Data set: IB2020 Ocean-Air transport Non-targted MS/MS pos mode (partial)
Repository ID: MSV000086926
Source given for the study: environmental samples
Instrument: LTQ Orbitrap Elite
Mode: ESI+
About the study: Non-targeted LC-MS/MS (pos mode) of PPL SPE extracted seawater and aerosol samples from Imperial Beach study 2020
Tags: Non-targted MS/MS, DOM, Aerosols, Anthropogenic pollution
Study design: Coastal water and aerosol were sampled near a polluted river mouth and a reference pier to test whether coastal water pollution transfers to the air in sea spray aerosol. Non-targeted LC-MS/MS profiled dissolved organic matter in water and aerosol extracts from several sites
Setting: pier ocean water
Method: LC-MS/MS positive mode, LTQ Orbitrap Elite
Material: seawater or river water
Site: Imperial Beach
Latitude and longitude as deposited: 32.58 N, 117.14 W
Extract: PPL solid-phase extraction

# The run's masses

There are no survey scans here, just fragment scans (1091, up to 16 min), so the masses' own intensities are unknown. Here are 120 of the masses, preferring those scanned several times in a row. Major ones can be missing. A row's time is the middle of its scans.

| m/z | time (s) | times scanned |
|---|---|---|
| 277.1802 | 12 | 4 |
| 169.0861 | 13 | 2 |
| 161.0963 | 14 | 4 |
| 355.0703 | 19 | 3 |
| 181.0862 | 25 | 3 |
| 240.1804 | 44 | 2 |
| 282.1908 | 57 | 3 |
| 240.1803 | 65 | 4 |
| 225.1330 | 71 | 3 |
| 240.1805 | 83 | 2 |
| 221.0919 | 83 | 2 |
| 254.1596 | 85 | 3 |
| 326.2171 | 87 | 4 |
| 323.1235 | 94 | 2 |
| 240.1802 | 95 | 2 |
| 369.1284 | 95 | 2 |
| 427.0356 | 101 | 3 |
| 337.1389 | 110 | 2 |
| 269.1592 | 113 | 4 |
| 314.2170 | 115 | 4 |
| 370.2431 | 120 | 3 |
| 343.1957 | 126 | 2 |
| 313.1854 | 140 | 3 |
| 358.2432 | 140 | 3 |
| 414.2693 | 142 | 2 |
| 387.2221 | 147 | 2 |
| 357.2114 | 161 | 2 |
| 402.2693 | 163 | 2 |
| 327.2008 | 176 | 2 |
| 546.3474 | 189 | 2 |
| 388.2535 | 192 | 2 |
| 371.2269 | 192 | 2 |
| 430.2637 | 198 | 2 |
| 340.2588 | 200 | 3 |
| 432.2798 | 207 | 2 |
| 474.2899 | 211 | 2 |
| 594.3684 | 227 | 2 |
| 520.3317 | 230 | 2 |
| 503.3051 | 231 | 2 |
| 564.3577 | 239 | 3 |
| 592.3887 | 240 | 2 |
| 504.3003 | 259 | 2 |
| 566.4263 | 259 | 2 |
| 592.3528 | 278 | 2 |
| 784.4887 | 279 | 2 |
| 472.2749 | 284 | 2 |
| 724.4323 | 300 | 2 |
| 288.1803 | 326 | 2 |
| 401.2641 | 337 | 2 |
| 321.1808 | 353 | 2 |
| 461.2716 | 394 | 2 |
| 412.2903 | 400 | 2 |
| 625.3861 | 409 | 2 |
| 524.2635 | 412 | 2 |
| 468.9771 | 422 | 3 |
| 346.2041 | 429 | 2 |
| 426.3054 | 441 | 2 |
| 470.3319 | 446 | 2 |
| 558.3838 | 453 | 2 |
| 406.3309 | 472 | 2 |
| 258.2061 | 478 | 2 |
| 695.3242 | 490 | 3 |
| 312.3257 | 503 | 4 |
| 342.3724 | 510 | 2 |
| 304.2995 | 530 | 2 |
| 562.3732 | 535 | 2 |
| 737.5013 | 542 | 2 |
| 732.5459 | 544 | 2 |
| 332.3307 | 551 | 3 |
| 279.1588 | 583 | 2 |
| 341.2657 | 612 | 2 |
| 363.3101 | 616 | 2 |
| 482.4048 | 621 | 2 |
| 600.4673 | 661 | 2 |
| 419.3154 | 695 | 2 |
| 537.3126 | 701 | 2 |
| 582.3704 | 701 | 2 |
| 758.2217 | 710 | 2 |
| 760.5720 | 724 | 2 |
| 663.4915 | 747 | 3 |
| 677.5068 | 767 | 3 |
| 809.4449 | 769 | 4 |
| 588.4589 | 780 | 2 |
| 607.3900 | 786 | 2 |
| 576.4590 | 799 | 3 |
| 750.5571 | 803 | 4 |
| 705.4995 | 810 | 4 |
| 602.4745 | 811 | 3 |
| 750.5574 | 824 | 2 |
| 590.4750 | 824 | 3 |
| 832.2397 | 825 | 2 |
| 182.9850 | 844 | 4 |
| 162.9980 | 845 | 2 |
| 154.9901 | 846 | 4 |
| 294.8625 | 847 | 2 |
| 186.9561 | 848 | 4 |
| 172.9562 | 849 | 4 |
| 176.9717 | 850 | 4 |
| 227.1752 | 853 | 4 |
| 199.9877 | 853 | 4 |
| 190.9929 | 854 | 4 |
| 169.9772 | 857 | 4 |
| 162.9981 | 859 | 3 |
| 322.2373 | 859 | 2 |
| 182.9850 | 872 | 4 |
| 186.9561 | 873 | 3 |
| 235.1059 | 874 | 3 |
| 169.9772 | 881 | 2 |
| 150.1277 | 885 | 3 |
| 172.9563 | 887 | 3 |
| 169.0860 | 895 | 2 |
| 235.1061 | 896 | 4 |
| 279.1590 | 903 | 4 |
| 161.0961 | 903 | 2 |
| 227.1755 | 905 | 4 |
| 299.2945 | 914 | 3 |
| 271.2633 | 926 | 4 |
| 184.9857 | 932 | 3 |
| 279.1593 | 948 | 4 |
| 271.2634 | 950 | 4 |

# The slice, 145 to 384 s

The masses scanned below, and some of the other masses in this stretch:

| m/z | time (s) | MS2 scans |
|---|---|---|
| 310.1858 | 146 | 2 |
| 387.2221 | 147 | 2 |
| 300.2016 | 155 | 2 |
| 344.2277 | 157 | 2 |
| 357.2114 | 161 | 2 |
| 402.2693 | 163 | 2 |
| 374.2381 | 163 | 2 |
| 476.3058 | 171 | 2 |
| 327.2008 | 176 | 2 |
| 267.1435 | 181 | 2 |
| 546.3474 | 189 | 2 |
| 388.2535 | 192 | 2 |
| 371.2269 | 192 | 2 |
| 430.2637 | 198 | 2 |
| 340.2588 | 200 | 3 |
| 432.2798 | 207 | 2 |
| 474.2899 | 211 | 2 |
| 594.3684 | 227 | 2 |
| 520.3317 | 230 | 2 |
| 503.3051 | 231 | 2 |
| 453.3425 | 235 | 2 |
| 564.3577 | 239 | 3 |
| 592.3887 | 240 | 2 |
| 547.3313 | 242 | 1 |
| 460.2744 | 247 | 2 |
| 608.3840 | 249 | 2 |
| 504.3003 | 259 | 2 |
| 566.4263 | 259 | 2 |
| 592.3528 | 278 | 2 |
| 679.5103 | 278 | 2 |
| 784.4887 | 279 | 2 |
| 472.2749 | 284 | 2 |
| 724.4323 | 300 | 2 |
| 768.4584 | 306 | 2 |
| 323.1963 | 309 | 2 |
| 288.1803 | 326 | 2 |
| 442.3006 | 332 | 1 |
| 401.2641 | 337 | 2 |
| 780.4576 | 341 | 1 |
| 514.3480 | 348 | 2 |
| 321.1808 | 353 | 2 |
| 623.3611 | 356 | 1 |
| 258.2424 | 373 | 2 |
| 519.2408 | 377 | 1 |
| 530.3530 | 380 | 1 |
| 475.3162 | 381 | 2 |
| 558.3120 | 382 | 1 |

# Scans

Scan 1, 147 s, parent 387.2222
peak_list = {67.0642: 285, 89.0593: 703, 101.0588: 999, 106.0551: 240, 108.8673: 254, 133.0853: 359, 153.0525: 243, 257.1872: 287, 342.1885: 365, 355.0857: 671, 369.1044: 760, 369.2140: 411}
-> Ion formula C16H35O10+; adduct and structure open. A better scan would help confirm this.

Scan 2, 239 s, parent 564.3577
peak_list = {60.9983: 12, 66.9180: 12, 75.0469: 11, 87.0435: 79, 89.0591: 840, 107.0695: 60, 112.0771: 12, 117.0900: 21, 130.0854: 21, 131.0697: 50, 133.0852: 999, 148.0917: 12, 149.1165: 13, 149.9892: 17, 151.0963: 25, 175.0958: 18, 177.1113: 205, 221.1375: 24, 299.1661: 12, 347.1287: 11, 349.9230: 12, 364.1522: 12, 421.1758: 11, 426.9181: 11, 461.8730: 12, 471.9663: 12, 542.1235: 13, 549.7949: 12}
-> [M+NH4]+ of C24H50O13. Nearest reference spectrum dodecaethylene glycol, OCCOCCOCCOCCOCCOCCOCCOCCOCCOCCOCCOCCO; the fit is partial, so an isomer is as likely. Belongs to Organic oxygen compounds > Organooxygen compounds.
Peaks: m/z 87.0435 C4H7O2+ | m/z 89.0591 C4H9O2+ | m/z 117.0900 C6H13O2+ | m/z 131.0697 C6H11O3+ | m/z 133.0852 C6H13O3+ | m/z 175.0958 C8H15O4+ | m/z 177.1113 C8H17O4+ | m/z 221.1375 C10H21O5+

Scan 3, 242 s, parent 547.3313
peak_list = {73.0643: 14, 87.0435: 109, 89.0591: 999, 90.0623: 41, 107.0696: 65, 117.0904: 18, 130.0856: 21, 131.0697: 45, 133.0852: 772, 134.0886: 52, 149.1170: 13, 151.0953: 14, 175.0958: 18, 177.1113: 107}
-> Appears at about the same time as scan 2, and together they fit one molecule, C24H50O13, as [M+NH4]+ there and [M+H]+ here. Likely dodecaethylene glycol, OCCOCCOCCOCCOCCOCCOCCOCCOCCOCCOCCOCCO (C24H50O13, [M+H]+). (p = 0.84). Likely class: Organooxygen compounds.
Peaks: m/z 87.0435 C4H7O2+ | m/z 89.0591 C4H9O2+ | m/z 107.0696 C4H11O3+ | m/z 131.0697 C6H11O3+ | m/z 133.0852 C6H13O3+ | m/z 177.1113 C8H17O4+
Candidates for C24H50O13 [M+H]+, with the chance of each: 84% dodecaethylene glycol, OCCOCCOCCOCCOCCOCCOCCOCCOCCOCCOCCOCCO | 16% none of these

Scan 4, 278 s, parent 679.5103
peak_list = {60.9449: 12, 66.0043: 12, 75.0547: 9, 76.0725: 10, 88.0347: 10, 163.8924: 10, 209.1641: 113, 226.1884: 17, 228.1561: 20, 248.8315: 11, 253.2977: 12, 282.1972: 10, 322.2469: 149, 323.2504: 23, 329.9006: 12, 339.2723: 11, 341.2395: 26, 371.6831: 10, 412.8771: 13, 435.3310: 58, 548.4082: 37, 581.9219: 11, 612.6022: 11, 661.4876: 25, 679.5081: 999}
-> Tentative composition C36H67N6O6+. A better scan would help confirm this. (p = 0.79).
Peaks: m/z 75.0547 C2H7N2O+ | m/z 209.1641 C12H21N2O+ | m/z 322.2469 C18H32N3O2+ | m/z 341.2395 C16H31N5O3+• | m/z 435.3310 C24H43N4O3+ | m/z 548.4082 C34H52N4O2+• | m/z 679.5081 C36H67N6O6+ precursor

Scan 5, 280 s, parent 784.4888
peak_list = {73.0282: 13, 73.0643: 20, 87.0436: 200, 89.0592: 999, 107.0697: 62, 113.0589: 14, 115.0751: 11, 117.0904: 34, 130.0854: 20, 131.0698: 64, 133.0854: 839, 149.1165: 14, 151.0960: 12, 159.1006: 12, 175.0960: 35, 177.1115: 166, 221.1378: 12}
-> Likely HO-PEG17-OH, OCCOCCOCCOCCOCCOCCOCCOCCOCCOCCOCCOCCOCCOCCOCCOCCOCCO (C34H70O18, [M+NH4]+). (p = 0.87). Likely class: Organooxygen compounds.
Peaks: m/z 87.0436 C4H7O2+ | m/z 89.0592 C4H9O2+ | m/z 107.0697 C4H11O3+ | m/z 131.0698 C6H11O3+ | m/z 133.0854 C6H13O3+ | m/z 177.1115 C8H17O4+
Candidates for C34H70O18 [M+NH4]+, with the chance of each: 87% HO-PEG17-OH, OCCOCCOCCOCCOCCOCCOCCOCCOCCOCCOCCOCCOCCOCCOCCOCCOCCO | 13% none of these

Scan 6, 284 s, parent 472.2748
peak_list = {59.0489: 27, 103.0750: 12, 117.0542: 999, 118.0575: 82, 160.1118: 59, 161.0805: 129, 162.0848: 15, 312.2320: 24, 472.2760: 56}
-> C20H42NO11+; most likely C20H38O11 as [M+NH4]+. No structure assigned. (p = 0.88).
Peaks: m/z 117.0542 C5H9O3+ | m/z 160.1118 C11H14N+ | m/z 161.0805 C7H13O4+ | m/z 472.2760 C20H42NO11+ precursor
Candidates for C20H38O11 [M+NH4]+, with the chance of each: 9% CCOC(=O)CCOCCOCCOCCOCCOCCOCCOCC(=O)OC | 5% COC(=O)COCCOCCOCCOCCOCCOCCOCCOCC(C)=O (in silico) | 3% COC(=O)CCCOCCOCCOCCOCCOCCOCCOCC(=O)OC (in silico) | 83% none of these

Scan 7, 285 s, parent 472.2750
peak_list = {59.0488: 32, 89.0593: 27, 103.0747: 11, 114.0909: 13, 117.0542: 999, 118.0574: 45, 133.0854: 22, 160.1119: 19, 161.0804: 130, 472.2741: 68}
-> C20H42NO11+; most likely C20H38O11 as [M+NH4]+. No structure assigned. (p = 0.88).
Peaks: m/z 117.0542 C5H9O3+ | m/z 161.0804 C7H13O4+ | m/z 472.2741 C20H42NO11+ precursor
Candidates for C20H38O11 [M+NH4]+, with the chance of each: 9% CCOC(=O)CCOCCOCCOCCOCCOCCOCCOCC(=O)OC | 5% COC(=O)COCCOCCOCCOCCOCCOCCOCCOCC(C)=O (in silico) | 3% COC(=O)CCCOCCOCCOCCOCCOCCOCCOCC(=O)OC (in silico) | 83% none of these

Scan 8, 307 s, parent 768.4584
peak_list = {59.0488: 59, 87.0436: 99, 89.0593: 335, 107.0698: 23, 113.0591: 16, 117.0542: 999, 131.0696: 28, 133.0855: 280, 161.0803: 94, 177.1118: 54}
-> [M+NH4]+ of C33H66O18; best candidate, uncertain: COC(=O)COCCOCCOCCOCCOCCOCCOCCOCCOCCOCCOCCOCCOCCOCCOCCO. (p = 0.52). Likely class: Carboxylic acids and derivatives.
Peaks: m/z 59.0488 C3H7O+ | m/z 87.0436 C4H7O2+ | m/z 89.0593 C4H9O2+ | m/z 117.0542 C5H9O3+ | m/z 133.0855 C6H13O3+ | m/z 161.0803 C7H13O4+ | m/z 177.1118 C8H17O4+
Candidates for C33H66O18 [M+NH4]+, with the chance of each: 52% COC(=O)COCCOCCOCCOCCOCCOCCOCCOCCOCCOCCOCCOCCOCCOCCOCCO | 9% O=C(O)CCOCCOCCOCCOCCOCCOCCOCCOCCOCCOCCOCCOCCOCCOCCOCCO | 39% none of these

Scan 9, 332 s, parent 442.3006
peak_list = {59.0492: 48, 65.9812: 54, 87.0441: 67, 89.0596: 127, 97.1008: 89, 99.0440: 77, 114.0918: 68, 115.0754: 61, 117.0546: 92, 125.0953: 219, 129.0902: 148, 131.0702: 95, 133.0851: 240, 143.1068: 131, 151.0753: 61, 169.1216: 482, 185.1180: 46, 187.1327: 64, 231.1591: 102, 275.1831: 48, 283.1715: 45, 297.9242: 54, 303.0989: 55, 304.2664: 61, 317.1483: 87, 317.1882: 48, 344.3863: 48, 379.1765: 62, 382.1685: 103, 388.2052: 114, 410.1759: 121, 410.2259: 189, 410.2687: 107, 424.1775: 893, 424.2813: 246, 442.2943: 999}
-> Fragments with one fitting formula: 169.1216 C10H17O2+, 133.0851 C6H13O3+, 131.0702 C6H11O3+, 129.0902 C7H13O2+, 125.0953 C8H13O+, 117.0546 C5H9O3+, 115.0754 C6H11O2+, 99.0440 C5H7O2+, 97.1008 C7H13+, 89.0596 C4H9O2+, 87.0441 C4H7O2+, 59.0492 C3H7O+.

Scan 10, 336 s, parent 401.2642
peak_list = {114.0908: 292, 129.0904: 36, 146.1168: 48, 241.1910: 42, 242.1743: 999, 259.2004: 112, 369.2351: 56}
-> Tentatively COC(=O)CCCCCNC(=O)CCCCC(=O)NCCCCCC(=O)OC or a related isomer (C20H36N2O6, [M+H]+). (p = 0.52). Likely class: Fatty Acyls.
Peaks: m/z 114.0908 C6H12NO+ | m/z 146.1168 C7H16NO2+ | m/z 242.1743 C13H24NO3+ | m/z 259.2004 C13H27N2O3+

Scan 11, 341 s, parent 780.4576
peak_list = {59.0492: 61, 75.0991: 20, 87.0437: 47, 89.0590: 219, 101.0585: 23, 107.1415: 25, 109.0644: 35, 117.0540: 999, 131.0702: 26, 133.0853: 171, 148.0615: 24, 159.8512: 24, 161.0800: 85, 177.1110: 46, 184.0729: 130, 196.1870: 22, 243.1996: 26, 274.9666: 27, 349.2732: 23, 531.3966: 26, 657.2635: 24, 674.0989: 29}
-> Fragments with one fitting formula: 133.0853 C6H13O3+, 117.0540 C5H9O3+, 89.0590 C4H9O2+, 59.0492 C3H7O+.

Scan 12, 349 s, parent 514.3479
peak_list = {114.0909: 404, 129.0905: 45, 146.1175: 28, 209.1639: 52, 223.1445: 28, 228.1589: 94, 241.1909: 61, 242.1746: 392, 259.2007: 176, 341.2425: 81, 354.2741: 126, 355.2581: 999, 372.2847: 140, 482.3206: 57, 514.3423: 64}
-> Likely COC(=O)CCCCCNC(=O)CCCCCNC(=O)CCCCCNC(=O)CCCCC(=O)OC (C26H47N3O7, [M+H]+). (p = 0.74). Likely class: Fatty Acyls.
Peaks: m/z 114.0909 C6H12NO+ | m/z 129.0905 C7H13O2+ | m/z 209.1639 C12H21N2O+ | m/z 228.1589 C12H22NO3+ | m/z 241.1909 C13H25N2O2+ | m/z 242.1746 C13H24NO3+ | m/z 259.2007 C13H27N2O3+ | m/z 341.2425 C18H33N2O4+ | m/z 354.2741 C19H36N3O3+ | m/z 355.2581 C19H35N2O4+ | m/z 372.2847 C19H38N3O4+ | m/z 482.3206 C25H44N3O6+ loss of CH4O | m/z 514.3423 C26H48N3O7+ precursor
Candidates for C26H47N3O7 [M+H]+, with the chance of each: 74% COC(=O)CCCCCNC(=O)CCCCCNC(=O)CCCCCNC(=O)CCCCC(=O)OC | 26% none of these

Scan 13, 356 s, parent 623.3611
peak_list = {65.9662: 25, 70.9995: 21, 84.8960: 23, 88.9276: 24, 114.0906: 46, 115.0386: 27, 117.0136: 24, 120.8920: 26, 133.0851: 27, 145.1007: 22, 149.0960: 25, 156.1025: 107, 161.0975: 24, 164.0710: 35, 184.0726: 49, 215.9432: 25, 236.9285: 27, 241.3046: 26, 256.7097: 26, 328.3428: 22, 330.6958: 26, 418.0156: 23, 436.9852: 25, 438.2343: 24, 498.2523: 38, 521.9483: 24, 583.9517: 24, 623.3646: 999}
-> Fragments with one fitting formula: 149.0960 C10H13O+, 145.1007 C11H13+, 133.0851 C6H13O3+, 115.0386 C5H7O3+, 114.0906 C6H12NO+.

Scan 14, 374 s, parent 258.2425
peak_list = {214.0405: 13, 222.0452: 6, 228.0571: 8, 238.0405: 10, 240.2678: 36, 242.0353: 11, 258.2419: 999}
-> Tentative composition C15H32NO2+. A better scan would help confirm this.

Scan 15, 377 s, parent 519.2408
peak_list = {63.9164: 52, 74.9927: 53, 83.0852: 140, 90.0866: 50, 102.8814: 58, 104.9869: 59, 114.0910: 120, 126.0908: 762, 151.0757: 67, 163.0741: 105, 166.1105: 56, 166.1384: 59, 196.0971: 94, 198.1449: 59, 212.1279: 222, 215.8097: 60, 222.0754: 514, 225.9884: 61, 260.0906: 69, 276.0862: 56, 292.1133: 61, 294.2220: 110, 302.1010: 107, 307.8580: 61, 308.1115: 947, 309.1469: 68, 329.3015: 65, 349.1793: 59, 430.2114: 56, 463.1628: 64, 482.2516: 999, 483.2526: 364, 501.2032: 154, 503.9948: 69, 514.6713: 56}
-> Fragments with one fitting formula: 126.0908 C7H12NO+, 114.0910 C6H12NO+, 83.0852 C6H11+.

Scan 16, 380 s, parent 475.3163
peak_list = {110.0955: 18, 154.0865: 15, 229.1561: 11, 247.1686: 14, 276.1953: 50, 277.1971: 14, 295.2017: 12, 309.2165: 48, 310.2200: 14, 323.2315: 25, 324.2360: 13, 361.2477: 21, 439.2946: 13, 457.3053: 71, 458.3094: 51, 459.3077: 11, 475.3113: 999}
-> Losses from the precursor: H2O to 457.3053, 2 H2O to 439.2946. Fragments with one fitting formula: 110.0955 C7H12N+.

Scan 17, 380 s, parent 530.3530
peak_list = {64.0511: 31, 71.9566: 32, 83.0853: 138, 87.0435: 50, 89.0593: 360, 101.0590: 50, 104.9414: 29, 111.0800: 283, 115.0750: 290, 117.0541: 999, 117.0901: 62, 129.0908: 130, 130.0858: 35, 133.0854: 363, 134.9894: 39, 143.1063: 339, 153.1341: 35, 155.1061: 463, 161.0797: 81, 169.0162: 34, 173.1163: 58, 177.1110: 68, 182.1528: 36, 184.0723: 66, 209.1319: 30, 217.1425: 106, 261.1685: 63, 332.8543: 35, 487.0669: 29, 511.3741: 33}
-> Tentative formulas, best first: C24H52NO11+, score 0.51. If right, neutral C24H48O11, [M+NH4]+. Assuming C24H52NO11+: peaks explained: 261.1685 C13H25O5+, 217.1425 C11H21O4+, 177.1110 C8H17O4+, 173.1163 C9H17O3+, 161.0797 C7H13O4+, 155.1061 C9H15O2+, 143.1063 C8H15O2+, 133.0854 C6H13O3+, 129.0908 C7H13O2+, 117.0901 C6H13O2+, 117.0541 C5H9O3+, 115.0750 C6H11O2+, 111.0800 C7H11O+, 101.0590 C5H9O2+, 89.0593 C4H9O2+, 87.0435 C4H7O2+, 83.0853 C6H11+.

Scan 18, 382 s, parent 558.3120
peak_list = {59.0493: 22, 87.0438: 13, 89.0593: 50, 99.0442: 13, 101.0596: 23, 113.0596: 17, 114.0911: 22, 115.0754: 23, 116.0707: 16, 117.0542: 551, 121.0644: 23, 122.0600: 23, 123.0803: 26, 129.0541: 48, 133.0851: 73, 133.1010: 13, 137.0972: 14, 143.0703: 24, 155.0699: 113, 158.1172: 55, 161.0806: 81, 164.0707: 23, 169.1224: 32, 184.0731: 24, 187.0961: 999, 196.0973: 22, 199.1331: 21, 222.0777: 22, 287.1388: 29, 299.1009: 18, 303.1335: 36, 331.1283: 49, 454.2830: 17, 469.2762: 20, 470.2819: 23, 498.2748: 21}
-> Tentative composition C24H48NO13+. This spectrum alone may not be enough to confirm it. (p = 0.56).
Peaks: m/z 89.0593 C4H9O2+ | m/z 117.0542 C5H9O3+ | m/z 129.0541 C6H9O3+ | m/z 133.0851 C6H13O3+ | m/z 155.0699 C8H11O3+ | m/z 158.1172 C8H16NO2+ | m/z 161.0806 C7H13O4+ | m/z 187.0961 C9H15O4+

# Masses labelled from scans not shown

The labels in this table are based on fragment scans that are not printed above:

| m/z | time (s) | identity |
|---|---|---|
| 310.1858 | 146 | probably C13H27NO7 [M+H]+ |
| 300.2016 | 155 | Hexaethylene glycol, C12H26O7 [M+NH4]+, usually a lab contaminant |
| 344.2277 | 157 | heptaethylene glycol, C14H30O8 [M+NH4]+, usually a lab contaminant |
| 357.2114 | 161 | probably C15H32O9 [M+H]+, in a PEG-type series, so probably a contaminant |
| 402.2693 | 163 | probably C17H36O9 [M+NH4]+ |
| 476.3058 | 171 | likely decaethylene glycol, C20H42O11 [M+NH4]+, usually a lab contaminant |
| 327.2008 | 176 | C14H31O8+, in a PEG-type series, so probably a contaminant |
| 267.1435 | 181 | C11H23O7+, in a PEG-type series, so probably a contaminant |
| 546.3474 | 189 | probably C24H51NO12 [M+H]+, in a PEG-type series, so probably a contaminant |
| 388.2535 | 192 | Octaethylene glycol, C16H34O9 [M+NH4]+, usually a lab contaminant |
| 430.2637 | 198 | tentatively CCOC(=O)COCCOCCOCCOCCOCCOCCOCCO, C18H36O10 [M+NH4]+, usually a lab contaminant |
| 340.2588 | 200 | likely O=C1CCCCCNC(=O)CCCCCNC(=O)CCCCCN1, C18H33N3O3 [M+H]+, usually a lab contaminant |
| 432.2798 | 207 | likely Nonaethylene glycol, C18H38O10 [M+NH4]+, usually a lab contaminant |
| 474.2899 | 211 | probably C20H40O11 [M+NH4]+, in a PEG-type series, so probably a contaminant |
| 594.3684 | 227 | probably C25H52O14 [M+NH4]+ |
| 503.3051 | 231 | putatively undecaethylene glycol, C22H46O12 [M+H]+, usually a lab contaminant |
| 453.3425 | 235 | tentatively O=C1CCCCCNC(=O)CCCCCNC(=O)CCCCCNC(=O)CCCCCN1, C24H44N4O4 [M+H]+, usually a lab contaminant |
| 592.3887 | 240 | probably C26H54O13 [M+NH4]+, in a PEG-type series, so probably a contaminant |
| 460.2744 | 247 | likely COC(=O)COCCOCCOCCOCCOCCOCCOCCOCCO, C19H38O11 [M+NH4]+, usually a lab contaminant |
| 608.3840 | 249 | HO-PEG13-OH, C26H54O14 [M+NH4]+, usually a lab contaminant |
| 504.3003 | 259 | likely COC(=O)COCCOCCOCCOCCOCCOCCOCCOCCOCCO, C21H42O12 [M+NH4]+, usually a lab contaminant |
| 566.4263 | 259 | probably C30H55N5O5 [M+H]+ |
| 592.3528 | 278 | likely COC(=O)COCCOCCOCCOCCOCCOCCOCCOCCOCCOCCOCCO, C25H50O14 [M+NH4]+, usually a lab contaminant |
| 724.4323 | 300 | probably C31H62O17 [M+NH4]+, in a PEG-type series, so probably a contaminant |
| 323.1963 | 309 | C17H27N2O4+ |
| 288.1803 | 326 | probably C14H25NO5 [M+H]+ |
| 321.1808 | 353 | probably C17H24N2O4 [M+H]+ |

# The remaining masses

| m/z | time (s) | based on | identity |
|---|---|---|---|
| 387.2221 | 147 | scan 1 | probably C16H35O10+ |
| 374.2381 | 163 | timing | probably [M+NH4]+ of the molecule that gives 357.2114 (C15H32O9), in a PEG-type series, so probably a contaminant |
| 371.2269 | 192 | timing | probably [M+H]+ of the molecule that gives 388.2535 (Octaethylene glycol), usually a lab contaminant |
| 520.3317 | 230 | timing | probably [M+NH4]+ of the molecule that gives 503.3051 (putatively undecaethylene glycol), usually a lab contaminant |
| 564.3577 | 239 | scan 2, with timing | probably [M+NH4]+ of the molecule that gives 547.3313 (likely dodecaethylene glycol), usually a lab contaminant |
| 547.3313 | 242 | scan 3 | likely dodecaethylene glycol, C24H50O13 [M+H]+, usually a lab contaminant |
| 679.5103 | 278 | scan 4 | tentatively C36H67N6O6+ |
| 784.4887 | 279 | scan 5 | likely HO-PEG17-OH, C34H70O18 [M+NH4]+, usually a lab contaminant |
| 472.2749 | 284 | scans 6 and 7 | probably C20H38O11 [M+NH4]+ |
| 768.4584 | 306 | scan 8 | tentatively COC(=O)COCCOCCOCCOCCOCCOCCOCCOCCOCCOCCOCCOCCOCCOCCOCCO, C33H66O18 [M+NH4]+, usually a lab contaminant |
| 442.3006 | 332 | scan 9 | not assigned |
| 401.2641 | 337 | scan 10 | tentatively COC(=O)CCCCCNC(=O)CCCCC(=O)NCCCCCC(=O)OC or an isomer, C20H36N2O6 [M+H]+, usually a lab contaminant |
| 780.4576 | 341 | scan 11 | not assigned |
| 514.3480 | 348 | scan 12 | likely COC(=O)CCCCCNC(=O)CCCCCNC(=O)CCCCCNC(=O)CCCCC(=O)OC, C26H47N3O7 [M+H]+, usually a lab contaminant |
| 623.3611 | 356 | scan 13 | not assigned |
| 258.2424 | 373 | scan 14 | tentatively C15H32NO2+ |
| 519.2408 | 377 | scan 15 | not assigned |
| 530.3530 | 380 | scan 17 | not assigned |
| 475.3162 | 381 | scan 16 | not assigned |
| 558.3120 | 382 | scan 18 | tentatively C24H48NO13+ |

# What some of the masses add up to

- At 161 s, 2 masses probably come from one molecule, C15H32O9, in a PEG-type series, so probably a contaminant: 357.2114 [M+H]+ and 374.2381 [M+NH4]+.
- At 192 s, 2 masses probably come from one molecule, Octaethylene glycol (C16H34O9), usually a lab contaminant: 388.2535 [M+NH4]+ and 371.2269 [M+H]+.
- At 231 s, 2 masses probably come from one molecule, putatively undecaethylene glycol (C22H46O12), usually a lab contaminant: 503.3051 [M+H]+ and 520.3317 [M+NH4]+.
- At 242 s, 2 masses probably come from one molecule, likely dodecaethylene glycol (C24H50O13), usually a lab contaminant: 547.3313 [M+H]+ and 564.3577 [M+NH4]+.